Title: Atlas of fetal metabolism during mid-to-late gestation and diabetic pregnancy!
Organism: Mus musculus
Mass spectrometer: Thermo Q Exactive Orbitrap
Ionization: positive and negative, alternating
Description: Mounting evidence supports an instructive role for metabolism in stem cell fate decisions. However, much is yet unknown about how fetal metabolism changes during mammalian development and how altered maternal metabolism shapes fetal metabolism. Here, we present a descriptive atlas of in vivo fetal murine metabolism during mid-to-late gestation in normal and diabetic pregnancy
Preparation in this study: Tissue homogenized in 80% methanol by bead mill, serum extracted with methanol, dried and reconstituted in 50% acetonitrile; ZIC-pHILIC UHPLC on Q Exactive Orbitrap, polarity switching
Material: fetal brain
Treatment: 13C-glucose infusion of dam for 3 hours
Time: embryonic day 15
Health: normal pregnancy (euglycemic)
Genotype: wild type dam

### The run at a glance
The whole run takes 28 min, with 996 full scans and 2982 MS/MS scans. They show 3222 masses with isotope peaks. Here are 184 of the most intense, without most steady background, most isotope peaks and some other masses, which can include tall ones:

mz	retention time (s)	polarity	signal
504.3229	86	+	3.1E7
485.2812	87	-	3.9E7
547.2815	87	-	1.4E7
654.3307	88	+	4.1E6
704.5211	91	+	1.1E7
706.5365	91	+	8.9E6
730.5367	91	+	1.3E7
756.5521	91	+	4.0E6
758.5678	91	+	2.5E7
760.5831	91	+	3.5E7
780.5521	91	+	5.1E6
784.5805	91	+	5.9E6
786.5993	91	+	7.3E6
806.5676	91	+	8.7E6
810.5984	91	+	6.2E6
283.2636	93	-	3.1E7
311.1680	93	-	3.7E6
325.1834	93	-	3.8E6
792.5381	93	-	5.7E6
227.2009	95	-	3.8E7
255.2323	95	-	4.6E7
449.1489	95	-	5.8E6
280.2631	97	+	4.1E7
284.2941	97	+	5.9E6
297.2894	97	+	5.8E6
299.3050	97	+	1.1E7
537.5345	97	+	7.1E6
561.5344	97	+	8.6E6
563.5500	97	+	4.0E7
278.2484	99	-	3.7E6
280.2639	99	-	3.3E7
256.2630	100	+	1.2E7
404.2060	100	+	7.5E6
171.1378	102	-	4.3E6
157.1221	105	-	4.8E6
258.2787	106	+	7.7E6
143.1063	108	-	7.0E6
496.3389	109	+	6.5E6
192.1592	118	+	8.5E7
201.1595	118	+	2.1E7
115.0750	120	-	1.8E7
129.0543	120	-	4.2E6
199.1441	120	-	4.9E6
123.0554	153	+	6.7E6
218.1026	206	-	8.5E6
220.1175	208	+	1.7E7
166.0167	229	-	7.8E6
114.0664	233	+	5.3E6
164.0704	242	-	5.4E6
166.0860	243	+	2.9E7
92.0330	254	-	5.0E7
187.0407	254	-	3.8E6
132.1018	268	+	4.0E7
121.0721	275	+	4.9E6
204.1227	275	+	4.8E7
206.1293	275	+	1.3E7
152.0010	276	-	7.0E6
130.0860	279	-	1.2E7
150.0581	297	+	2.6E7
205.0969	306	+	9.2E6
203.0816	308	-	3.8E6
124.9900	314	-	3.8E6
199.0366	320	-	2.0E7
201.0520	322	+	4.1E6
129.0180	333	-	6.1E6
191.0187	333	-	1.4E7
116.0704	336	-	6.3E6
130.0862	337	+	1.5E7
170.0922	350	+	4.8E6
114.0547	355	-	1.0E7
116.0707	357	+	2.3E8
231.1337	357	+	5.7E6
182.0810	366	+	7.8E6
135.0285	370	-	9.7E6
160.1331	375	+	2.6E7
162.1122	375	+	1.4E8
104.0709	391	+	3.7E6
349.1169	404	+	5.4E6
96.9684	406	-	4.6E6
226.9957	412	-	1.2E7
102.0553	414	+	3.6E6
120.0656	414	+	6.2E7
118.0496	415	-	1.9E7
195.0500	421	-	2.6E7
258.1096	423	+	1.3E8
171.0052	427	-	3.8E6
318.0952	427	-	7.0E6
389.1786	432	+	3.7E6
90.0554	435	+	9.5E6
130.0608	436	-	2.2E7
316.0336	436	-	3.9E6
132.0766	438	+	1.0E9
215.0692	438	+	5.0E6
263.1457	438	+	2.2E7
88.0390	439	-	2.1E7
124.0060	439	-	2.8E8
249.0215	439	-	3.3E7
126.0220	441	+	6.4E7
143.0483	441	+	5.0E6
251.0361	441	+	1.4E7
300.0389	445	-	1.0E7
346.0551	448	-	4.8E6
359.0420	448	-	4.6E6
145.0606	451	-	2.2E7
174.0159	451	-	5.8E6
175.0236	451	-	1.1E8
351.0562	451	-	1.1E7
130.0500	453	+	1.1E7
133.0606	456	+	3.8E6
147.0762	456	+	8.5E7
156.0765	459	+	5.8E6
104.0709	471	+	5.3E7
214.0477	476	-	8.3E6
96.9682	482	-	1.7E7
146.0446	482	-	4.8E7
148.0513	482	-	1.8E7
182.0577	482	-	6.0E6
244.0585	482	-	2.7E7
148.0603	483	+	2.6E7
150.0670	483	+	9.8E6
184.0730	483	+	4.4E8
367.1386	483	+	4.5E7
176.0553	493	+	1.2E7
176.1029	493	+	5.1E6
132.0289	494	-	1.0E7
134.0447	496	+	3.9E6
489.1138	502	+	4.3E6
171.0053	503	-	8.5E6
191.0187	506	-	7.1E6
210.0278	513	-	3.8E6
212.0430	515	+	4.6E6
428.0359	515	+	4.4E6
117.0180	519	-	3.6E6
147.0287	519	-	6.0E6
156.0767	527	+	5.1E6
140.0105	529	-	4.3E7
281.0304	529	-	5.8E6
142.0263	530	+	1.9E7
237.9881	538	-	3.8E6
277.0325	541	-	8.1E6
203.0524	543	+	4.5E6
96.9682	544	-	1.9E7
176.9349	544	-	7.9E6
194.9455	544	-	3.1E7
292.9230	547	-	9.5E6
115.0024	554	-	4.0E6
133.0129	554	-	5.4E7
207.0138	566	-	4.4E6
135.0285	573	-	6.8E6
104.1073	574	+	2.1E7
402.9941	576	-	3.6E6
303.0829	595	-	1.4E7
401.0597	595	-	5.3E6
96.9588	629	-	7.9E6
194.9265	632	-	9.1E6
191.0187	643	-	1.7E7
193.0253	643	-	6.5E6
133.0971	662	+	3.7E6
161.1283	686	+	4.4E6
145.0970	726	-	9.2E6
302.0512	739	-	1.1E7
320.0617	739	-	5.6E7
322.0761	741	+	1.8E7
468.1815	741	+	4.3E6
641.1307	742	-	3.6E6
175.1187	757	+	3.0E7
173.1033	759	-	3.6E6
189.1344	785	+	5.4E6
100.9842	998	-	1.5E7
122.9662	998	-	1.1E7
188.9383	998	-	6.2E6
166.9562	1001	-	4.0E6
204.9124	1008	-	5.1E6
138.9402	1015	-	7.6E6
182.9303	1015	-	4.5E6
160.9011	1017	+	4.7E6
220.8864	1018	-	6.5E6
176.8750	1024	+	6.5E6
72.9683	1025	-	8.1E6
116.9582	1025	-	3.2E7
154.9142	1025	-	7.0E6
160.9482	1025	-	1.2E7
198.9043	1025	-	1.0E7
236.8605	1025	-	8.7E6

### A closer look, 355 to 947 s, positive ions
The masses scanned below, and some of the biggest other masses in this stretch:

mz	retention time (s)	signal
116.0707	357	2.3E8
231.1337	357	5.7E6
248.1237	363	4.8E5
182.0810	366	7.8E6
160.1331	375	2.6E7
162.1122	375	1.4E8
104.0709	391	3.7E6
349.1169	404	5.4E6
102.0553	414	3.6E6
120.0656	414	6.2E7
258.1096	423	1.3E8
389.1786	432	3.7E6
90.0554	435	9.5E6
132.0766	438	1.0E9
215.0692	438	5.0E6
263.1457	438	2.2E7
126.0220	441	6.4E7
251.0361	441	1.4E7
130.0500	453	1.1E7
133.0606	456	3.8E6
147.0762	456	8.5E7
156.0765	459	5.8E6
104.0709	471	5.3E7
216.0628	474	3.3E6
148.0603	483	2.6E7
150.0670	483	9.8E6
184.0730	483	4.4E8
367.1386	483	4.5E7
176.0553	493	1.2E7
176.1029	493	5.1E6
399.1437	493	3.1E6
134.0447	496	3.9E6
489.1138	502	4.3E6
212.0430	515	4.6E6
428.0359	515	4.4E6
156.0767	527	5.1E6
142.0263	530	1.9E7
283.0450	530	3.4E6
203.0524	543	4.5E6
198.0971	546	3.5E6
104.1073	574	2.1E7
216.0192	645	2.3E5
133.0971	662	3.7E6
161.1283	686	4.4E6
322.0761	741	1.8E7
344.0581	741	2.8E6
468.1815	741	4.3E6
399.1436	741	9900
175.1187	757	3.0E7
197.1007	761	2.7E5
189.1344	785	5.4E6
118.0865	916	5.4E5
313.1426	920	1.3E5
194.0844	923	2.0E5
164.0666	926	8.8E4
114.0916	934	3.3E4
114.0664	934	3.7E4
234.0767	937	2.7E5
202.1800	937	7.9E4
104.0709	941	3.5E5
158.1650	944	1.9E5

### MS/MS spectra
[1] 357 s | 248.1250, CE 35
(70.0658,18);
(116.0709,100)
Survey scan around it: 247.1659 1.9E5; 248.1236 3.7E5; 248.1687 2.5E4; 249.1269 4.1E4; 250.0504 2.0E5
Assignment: Low-mass fragments fit 116.0709 C5H10NO2+, 70.0658 C4H8N+. Often a marker: 70.0658 (proline immonium); isomers are possible. No confident formula. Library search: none.

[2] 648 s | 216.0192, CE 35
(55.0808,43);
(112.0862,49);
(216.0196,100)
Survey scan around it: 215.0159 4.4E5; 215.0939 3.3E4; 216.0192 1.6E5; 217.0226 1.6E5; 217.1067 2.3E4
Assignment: Best ion formula, uncertain: C6H8NaO7+. What was isolated is the M+1 isotope of that ion.

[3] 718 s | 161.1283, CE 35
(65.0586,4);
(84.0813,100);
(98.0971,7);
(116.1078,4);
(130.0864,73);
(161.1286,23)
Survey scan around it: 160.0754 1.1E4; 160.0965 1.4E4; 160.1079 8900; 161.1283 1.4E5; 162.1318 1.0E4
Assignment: The ion is C7H17N2O2+. Likely class: Carboxylic acids and derivatives.
Peaks: 84.0813 C5H10N+ (loss of C2H7NO2); 98.0971 C6H12N+ (loss of CH5NO2); 116.1078 C6H14NO+ (loss of CH3NO); 130.0864 C6H12NO2+ (loss of CH5N); 161.1286 precursor

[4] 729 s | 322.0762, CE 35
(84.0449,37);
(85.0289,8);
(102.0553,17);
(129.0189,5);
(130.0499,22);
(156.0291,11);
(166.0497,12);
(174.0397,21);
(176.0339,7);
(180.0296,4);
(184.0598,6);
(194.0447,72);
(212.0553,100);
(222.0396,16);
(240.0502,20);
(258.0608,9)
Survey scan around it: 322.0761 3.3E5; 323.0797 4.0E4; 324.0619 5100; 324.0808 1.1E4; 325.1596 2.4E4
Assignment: Ion C11H16NO10+, likely [M+H]+ of C11H15NO10; structure open. Likely class: Carboxylic acids and derivatives.
Peaks: 84.0449 C4H6NO+; 85.0289 C4H5O2+; 102.0553 C4H8NO2+; 129.0189 C5H5O4+ (loss of C6H11NO6); 130.0499 C5H8NO3+ (loss of C6H8O7); 156.0291 C6H6NO4+ (loss of C5H10O6); 166.0497 C8H8NO3+ (loss of C3H8O7); 174.0397 C6H8NO5+ (loss of C5H8O5); 176.0339 C9H6NO3+; 180.0296 C8H6NO4+; 184.0598 C8H10NO4+ (loss of C3H6O6); 194.0447 C9H8NO4+; 212.0553 C9H10NO5+ (loss of C2H6O5); 222.0396 C10H8NO5+; 240.0502 C10H10NO6+; 258.0608 C10H12NO7+ (loss of CH2O2 + H2O)

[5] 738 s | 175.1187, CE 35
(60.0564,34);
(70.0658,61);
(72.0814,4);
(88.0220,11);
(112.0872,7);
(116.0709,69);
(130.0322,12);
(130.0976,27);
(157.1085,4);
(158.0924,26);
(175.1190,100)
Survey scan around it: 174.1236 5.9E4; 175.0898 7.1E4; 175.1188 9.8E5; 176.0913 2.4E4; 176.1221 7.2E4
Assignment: Level 2: Arginine | C6H14N4O2 | [M+H]+ | N=C(N)NCCCC(N)C(=O)O. Class: Carboxylic acids and derivatives.
Peaks: 70.0658 C4H8N+ (loss of C2H7N3O2); 72.0814 C4H10N+ (loss of C2H5N3O2); 112.0872 C5H10N3+ (loss of CH5NO2); 116.0709 C5H10NO2+ (piece *CCCC(N)C(=O)O); 130.0976 C5H12N3O+ (loss of CH3NO); 157.1085 C6H13N4O+ (loss of H2O); 158.0924 C6H12N3O2+ (loss of NH3); 175.1190 precursor

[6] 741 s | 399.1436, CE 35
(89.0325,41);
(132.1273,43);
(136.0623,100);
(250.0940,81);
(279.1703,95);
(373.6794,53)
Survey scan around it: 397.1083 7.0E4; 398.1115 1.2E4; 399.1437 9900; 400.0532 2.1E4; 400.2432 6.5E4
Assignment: Best ion formula, uncertain: C15H23N6O5S+. Likely class: 5'-deoxyribonucleosides.
Peaks: 136.0623 C5H6N5+; 250.0940 C10H12N5O3+ (loss of C5H11NO2S); 279.1703 C13H21N5O2+•

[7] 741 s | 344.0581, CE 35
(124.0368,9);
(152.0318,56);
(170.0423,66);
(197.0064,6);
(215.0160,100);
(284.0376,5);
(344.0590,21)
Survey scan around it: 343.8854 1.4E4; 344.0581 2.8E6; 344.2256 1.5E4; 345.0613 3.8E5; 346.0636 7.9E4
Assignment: This mass peaks at the same time as that of scan 4, and together they fit one molecule, C11H15NO10, as [M+H]+ there and [M+Na]+ here. That would make the ion C11H15NNaO10+.
Peaks: 124.0368 C4H7NNaO2+; 152.0318 C5H7NNaO3+ (loss of C6H8O7); 170.0423 C5H9NNaO4+ (loss of C6H6O6); 197.0064 C6H6NaO6+ (loss of C5H9NO4); 215.0160 C6H8NaO7+ (loss of C5H7NO3); 284.0376 C9H11NNaO8+ (loss of C2H4O2); 344.0590 precursor
Ranked candidates for C11H15NO10 [M+Na]+: O=C(O)CCC(NC(=O)CC(O)(CC(=O)O)C(=O)O)C(=O)O (0.16); O=C(O)CCC(NC(=O)C(O)(CC(=O)O)CC(=O)O)C(=O)O (0.05); NC(CCC(=O)OC(CC(=O)O)(CC(=O)O)C(=O)O)C(=O)O (0.05); NC(CCC(=O)O)C(=O)OC(CC(=O)O)(CC(=O)O)C(=O)O (0.04); other (0.70)

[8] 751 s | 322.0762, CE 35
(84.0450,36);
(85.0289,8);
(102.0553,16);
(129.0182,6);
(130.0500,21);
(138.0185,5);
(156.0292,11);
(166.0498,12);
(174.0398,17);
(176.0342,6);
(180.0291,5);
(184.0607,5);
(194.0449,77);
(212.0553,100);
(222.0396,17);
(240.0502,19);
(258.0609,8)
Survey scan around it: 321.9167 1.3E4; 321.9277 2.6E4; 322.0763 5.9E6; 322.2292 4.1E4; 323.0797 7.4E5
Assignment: Ion C11H16NO10+, likely [M+H]+ of C11H15NO10; structure open. Likely class: Carboxylic acids and derivatives.
Peaks: 84.0450 C4H6NO+; 85.0289 C4H5O2+; 102.0553 C4H8NO2+; 129.0182 C5H5O4+ (loss of C6H11NO6); 130.0500 C5H8NO3+ (loss of C6H8O7); 138.0185 C6H4NO3+ (loss of C5H12O7); 156.0292 C6H6NO4+ (loss of C5H10O6); 166.0498 C8H8NO3+ (loss of C3H8O7); 174.0398 C6H8NO5+ (loss of C5H8O5); 176.0342 C9H6NO3+; 180.0291 C8H6NO4+; 184.0607 C8H10NO4+ (loss of C3H6O6); 194.0449 C9H8NO4+; 212.0553 C9H10NO5+ (loss of C2H6O5); 222.0396 C10H8NO5+; 240.0502 C10H10NO6+; 258.0609 C10H12NO7+ (loss of CH2O2 + H2O)

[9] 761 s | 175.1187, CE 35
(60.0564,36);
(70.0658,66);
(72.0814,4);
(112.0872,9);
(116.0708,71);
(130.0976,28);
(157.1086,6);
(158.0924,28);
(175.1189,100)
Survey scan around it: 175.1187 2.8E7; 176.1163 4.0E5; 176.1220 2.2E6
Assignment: Level 2: Arginine | C6H14N4O2 | [M+H]+ | N=C(N)NCCCC(N)C(=O)O. (Organic acids and derivatives / Carboxylic acids and derivatives).
Peaks: 70.0658 C4H8N+ (loss of C2H7N3O2); 72.0814 C4H10N+ (loss of C2H5N3O2); 112.0872 C5H10N3+ (loss of CH5NO2); 116.0708 C5H10NO2+ (piece *CCCC(N)C(=O)O); 130.0976 C5H12N3O+ (loss of CH3NO); 157.1086 C6H13N4O+ (loss of H2O); 158.0924 C6H12N3O2+ (loss of NH3); 175.1189 precursor

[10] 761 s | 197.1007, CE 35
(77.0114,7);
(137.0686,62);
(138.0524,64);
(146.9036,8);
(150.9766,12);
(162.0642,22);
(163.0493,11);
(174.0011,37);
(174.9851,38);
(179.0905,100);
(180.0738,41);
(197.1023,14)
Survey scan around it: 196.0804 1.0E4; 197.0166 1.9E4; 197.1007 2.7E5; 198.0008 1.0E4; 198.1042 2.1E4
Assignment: This mass peaks at the same time as that of scan 5, and the two masses fit one molecule, C6H14N4O2, as [M+H]+ there and [M+Na]+ here. Tentative: Arginine (C6H14N4O2, [M+Na]+), N=C(N)NCCCC(N)C(=O)O, or a close isomer. (Organic acids and derivatives / Carboxylic acids and derivatives).
Peaks: 137.0686 C5H10N2NaO+ (loss of CH4N2O); 138.0524 C5H9NNaO2+ (loss of CH5N3); 179.0905 C6H12N4NaO+ (loss of H2O); 180.0738 C6H11N3NaO2+ (loss of NH3); 197.1023 precursor

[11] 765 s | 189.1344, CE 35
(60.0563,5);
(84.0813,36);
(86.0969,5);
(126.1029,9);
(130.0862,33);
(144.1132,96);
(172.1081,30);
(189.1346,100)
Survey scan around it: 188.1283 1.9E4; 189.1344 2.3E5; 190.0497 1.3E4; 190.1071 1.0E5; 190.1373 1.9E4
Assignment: Level 2: Homoarginine | C7H16N4O2 | [M+H]+ | NC(N)=NCCCCC(N)C(=O)O. Class: Organic acids and derivatives > Carboxylic acids and derivatives.
Peaks: 84.0813 C5H10N+ (loss of C2H7N3O2); 86.0969 C5H12N+ (loss of C2H5N3O2); 126.1029 C6H12N3+ (loss of CH5NO2); 130.0862 C6H12NO2+ (piece *CCCCC(N)C(=O)O); 144.1132 C6H14N3O+ (loss of CH3NO); 172.1081 C7H14N3O2+ (loss of NH3); 189.1346 precursor

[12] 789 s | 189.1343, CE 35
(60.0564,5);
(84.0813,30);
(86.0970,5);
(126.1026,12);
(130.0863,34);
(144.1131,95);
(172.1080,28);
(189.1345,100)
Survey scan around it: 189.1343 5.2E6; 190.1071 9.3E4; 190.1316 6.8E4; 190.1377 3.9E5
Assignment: C7H16N4O2, seen as [M+H]+. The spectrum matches Homoarginine, NC(N)=NCCCCC(N)C(=O)O (MSI level 2). Compound class: Organic acids and derivatives > Carboxylic acids and derivatives.
Peaks: 84.0813 C5H10N+ (loss of C2H7N3O2); 86.0970 C5H12N+ (loss of C2H5N3O2); 126.1026 C6H12N3+ (loss of CH5NO2); 130.0863 C6H12NO2+ (piece *CCCCC(N)C(=O)O); 144.1131 C6H14N3O+ (loss of CH3NO); 172.1080 C7H14N3O2+ (loss of NH3); 189.1345 precursor

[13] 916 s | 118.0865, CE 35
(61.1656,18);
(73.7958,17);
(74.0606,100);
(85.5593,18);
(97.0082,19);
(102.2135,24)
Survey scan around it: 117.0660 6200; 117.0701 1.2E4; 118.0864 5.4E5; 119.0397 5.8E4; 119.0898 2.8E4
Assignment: The ion is C5H12NO2+. A better scan would help confirm this.
Peaks: 74.0606 C3H8NO+ (loss of C2H4O)

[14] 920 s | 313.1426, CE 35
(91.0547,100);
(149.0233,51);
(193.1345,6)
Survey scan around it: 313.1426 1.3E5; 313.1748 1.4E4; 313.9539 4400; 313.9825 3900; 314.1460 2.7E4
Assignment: Likely Benzyl butyl phthalate, CCCCOC(=O)c1ccccc1C(=O)OCc1ccccc1 or a close isomer (C19H20O4, [M+H]+). Likely class: Benzene and substituted derivatives.
Peaks: 91.0547 C7H7+; 149.0233 C8H5O3+ (loss of C11H16O)

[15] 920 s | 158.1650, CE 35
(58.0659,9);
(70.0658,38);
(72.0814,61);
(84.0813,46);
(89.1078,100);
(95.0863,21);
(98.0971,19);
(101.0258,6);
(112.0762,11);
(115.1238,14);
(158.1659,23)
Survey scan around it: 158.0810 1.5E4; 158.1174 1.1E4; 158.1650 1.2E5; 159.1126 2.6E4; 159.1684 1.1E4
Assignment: Ion C8H20N3+, likely [M+H]+ of C8H19N3; structure open. Likely class: Organonitrogen compounds.
Peaks: 58.0659 C3H8N+ (loss of C5H12N2); 70.0658 C4H8N+ (loss of C4H12N2); 72.0814 C4H10N+ (loss of C4H10N2); 84.0813 C5H10N+ (loss of C3H10N2); 89.1078 C4H13N2+ (loss of C4H7N); 98.0971 C6H12N+ (loss of C2H8N2); 115.1238 C6H15N2+ (loss of C2H5N); 158.1659 precursor
Ranked candidates for C8H19N3 [M+H]+: NCC=CCNCCCCN (in silico) (0.15); CNCCCNCC=CCN (in silico) (0.03); other (0.82)

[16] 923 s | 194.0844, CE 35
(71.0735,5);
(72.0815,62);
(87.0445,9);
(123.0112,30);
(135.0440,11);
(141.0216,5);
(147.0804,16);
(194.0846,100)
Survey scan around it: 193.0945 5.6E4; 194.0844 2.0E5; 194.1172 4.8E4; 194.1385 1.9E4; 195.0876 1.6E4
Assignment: Best ion formula, uncertain: C7H16NO3S+.
Peaks: 72.0815 C4H10N+ (loss of C3H6O3S); 87.0445 C4H7O2+ (loss of C3H9NOS); 123.0112 C3H7O3S+ (loss of C4H9N); 194.0846 precursor

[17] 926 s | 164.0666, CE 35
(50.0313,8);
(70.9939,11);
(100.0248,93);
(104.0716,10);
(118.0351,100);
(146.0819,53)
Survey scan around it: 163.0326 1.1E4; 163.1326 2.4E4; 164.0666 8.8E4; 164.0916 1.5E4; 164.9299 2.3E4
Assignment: Probably not a sample metabolite as such: magnesium adduct ion, MgC6H10N3O+.

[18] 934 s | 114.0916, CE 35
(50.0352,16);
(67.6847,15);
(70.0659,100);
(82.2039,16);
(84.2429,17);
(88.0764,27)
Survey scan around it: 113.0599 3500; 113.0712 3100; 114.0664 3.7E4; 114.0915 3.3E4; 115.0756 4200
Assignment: Best ion formula, uncertain: C6H12NO+. The spectrum may be mixed.
Peaks: 70.0659 C4H8N+ (loss of C2H4O); 88.0764 C4H10NO+ (loss of C2H2)

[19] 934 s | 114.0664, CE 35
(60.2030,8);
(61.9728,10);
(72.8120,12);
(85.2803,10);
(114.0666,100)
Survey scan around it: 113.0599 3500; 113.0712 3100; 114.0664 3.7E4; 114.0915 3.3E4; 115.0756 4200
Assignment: The ion is C4H8N3O+. A better scan would help confirm this. The spectrum may be mixed.

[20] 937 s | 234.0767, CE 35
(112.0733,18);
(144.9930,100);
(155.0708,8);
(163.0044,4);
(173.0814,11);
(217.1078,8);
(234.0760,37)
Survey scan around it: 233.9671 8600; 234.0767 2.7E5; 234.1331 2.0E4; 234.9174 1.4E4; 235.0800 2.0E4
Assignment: Tentatively C[N+](C)(CCO)CCCS(=O)(=O)[O-] (C7H17NO4S, [M+Na]+). Likely class: Organic sulfonic acids and derivatives.
Peaks: 112.0733 C4H11NNaO+ (loss of C3H6O3S); 144.9930 C3H6NaO3S+ (loss of C4H11NO); 163.0044 C3H8NaO4S+ (loss of C4H9N); 234.0760 precursor
Ranked candidates for C7H17NO4S [M+Na]+: C[N+](C)(CCO)CCCS(=O)(=O)[O-] (0.59); other (0.41)

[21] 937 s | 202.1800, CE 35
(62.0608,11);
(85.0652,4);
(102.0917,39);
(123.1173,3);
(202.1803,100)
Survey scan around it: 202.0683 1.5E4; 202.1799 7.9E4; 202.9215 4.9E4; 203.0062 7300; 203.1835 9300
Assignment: Likely 4-Hydroxy-1-(2-hydroxyethyl)-2,2,6,6-tetramethylpiperidine, CC1(C)CC(O)CC(C)(C)N1CCO (C11H23NO2, [M+H]+). Likely class: Piperidines. The spectrum may be mixed.
Peaks: 62.0608 C2H8NO+ (loss of C9H16O); 85.0652 C5H9O+ (loss of C6H15NO); 102.0917 C5H12NO+ (loss of C6H12O); 123.1173 C9H15+; 202.1803 precursor
Ranked candidates for C11H23NO2 [M+H]+: 4-Hydroxy-1-(2-hydroxyethyl)-2,2,6,6-tetramethylpiperidine, CC1(C)CC(O)CC(C)(C)N1CCO (0.78); 1-(2-hydroxyethyl)-2,2,5,6-tetramethylpiperidin-4-ol, CC1C(O)CC(C)(C)N(CCO)C1C (0.04); 1-(2-hydroxyethyl)-2,2,5,5-tetramethylpiperidin-4-ol, CC1(C)CN(CCO)C(C)(C)CC1O (0.04); other (0.14)

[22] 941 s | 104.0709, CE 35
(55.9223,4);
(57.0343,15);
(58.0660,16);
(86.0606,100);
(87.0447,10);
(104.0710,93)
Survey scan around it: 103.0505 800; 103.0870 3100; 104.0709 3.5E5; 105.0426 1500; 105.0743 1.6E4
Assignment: Tentatively 3-aminoisobutanoic acid, CC(CN)C(=O)O (C4H9NO2, [M+H]+).
Peaks: 57.0343 C3H5O+ (loss of CH5NO); 58.0660 C3H8N+ (loss of CH2O2); 86.0606 C4H8NO+ (loss of H2O); 87.0447 C4H7O2+ (loss of NH3); 104.0710 precursor
Ranked candidates for C4H9NO2 [M+H]+: 3-aminoisobutanoic acid, CC(CN)C(=O)O (0.62); other (0.38)

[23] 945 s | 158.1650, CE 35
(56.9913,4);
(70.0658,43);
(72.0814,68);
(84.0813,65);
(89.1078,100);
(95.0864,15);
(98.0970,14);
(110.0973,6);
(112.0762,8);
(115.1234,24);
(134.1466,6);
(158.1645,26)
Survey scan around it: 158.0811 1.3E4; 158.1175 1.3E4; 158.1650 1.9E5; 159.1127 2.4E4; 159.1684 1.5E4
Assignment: Ion C8H20N3+, likely [M+H]+ of C8H19N3; structure open. Likely class: Organonitrogen compounds.
Peaks: 70.0658 C4H8N+ (loss of C4H12N2); 72.0814 C4H10N+ (loss of C4H10N2); 84.0813 C5H10N+ (loss of C3H10N2); 89.1078 C4H13N2+ (loss of C4H7N); 98.0970 C6H12N+ (loss of C2H8N2); 115.1234 C6H15N2+ (loss of C2H5N); 158.1645 precursor
Ranked candidates for C8H19N3 [M+H]+: NCC=CCNCCCCN (in silico) (0.15); CNCCCNCC=CCN (in silico) (0.03); other (0.82)

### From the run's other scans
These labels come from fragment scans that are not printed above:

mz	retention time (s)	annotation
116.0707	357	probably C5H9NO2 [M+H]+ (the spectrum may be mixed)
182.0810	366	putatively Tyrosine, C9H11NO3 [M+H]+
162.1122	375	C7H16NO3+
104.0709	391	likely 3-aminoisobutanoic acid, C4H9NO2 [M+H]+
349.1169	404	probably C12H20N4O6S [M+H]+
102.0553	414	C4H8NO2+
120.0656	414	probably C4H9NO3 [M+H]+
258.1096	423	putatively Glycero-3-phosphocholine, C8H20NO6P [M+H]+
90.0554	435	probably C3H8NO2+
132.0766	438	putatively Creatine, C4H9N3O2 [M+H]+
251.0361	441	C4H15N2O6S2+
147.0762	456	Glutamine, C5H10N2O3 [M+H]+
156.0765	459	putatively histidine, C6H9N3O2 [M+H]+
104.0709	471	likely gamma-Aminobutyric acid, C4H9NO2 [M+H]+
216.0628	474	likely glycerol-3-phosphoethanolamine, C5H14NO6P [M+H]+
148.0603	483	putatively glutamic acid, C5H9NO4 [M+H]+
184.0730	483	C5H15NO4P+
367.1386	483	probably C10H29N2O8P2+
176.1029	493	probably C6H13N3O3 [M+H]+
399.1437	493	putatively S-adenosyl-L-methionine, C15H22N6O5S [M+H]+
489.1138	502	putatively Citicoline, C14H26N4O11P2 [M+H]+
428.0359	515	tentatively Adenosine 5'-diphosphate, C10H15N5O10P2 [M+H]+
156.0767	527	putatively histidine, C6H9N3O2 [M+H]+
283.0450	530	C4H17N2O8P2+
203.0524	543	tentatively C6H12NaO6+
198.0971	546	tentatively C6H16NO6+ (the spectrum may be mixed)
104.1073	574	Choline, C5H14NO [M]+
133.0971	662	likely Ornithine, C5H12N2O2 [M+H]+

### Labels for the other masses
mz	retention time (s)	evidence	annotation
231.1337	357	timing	probably [2M+H]+ of the molecule that gives 116.0707 (C5H9NO2)
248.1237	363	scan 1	unknown
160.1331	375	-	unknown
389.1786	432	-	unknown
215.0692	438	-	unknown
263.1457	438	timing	probably [2M+H]+ of the molecule that gives 132.0766 (putatively Creatine)
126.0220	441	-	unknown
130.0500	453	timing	probably [M+H-NH3]+ of the molecule that gives 147.0762 (Glutamine)
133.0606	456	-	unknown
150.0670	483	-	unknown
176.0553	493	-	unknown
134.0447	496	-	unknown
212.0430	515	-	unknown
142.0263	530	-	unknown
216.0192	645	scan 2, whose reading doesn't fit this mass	unknown
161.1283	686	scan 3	C7H17N2O2+
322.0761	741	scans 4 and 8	probably C11H15NO10 [M+H]+
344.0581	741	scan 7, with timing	probably [M+Na]+ of the molecule that gives 322.0761 (C11H15NO10)
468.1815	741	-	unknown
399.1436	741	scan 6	tentatively C15H23N6O5S+
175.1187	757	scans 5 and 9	putatively Arginine, C6H14N4O2 [M+H]+
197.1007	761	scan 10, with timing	probably [M+Na]+ of the molecule that gives 175.1187 (putatively Arginine)
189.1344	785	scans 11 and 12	putatively Homoarginine, C7H16N4O2 [M+H]+
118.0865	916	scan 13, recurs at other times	probably C5H12NO2+ (perhaps background, or a peak's tail)
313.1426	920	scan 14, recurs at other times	likely Benzyl butyl phthalate or an isomer, C19H20O4 [M+H]+, usually a lab contaminant (perhaps background, or a peak's tail)
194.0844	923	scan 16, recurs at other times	tentatively C7H16NO3S+ (perhaps background, or a peak's tail)
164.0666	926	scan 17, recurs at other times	probably a magnesium adduct ion (perhaps background, or a peak's tail)
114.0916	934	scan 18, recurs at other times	tentatively C6H12NO+ (the spectrum may be mixed) (perhaps background, or a peak's tail)
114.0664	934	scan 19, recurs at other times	probably C4H8N3O+ (the spectrum may be mixed) (perhaps background, or a peak's tail)
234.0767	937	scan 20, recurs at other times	tentatively C[N+](C)(CCO)CCCS(=O)(=O)[O-], C7H17NO4S [M+Na]+, usually a lab contaminant (perhaps background, or a peak's tail)
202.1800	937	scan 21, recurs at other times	likely 4-Hydroxy-1-(2-hydroxyethyl)-2,2,6,6-tetramethylpiperidine, C11H23NO2 [M+H]+ (the spectrum may be mixed), usually a lab contaminant (perhaps background, or a peak's tail)
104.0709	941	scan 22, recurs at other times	tentatively 3-aminoisobutanoic acid, C4H9NO2 [M+H]+ (perhaps background, or a peak's tail)
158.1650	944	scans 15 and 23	probably C8H19N3 [M+H]+

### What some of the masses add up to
- At 357 s, 2 masses probably come from one molecule, C5H9NO2: 116.0707 [M+H]+ and 231.1337 [2M+H]+.
- At 438 s, 2 masses probably come from one molecule, putatively Creatine (C4H9N3O2): 132.0766 [M+H]+ and 263.1457 [2M+H]+.
- At 456 s, 2 masses probably come from one molecule, Glutamine (C5H10N2O3): 147.0762 [M+H]+ and 130.0500 [M+H-NH3]+.
- At 741 s, 2 masses probably come from one molecule, C11H15NO10: 322.0761 [M+H]+ and 344.0581 [M+Na]+.
- At 757 s, 2 masses probably come from one molecule, putatively Arginine (C6H14N4O2): 175.1187 [M+H]+ and 197.1007 [M+Na]+.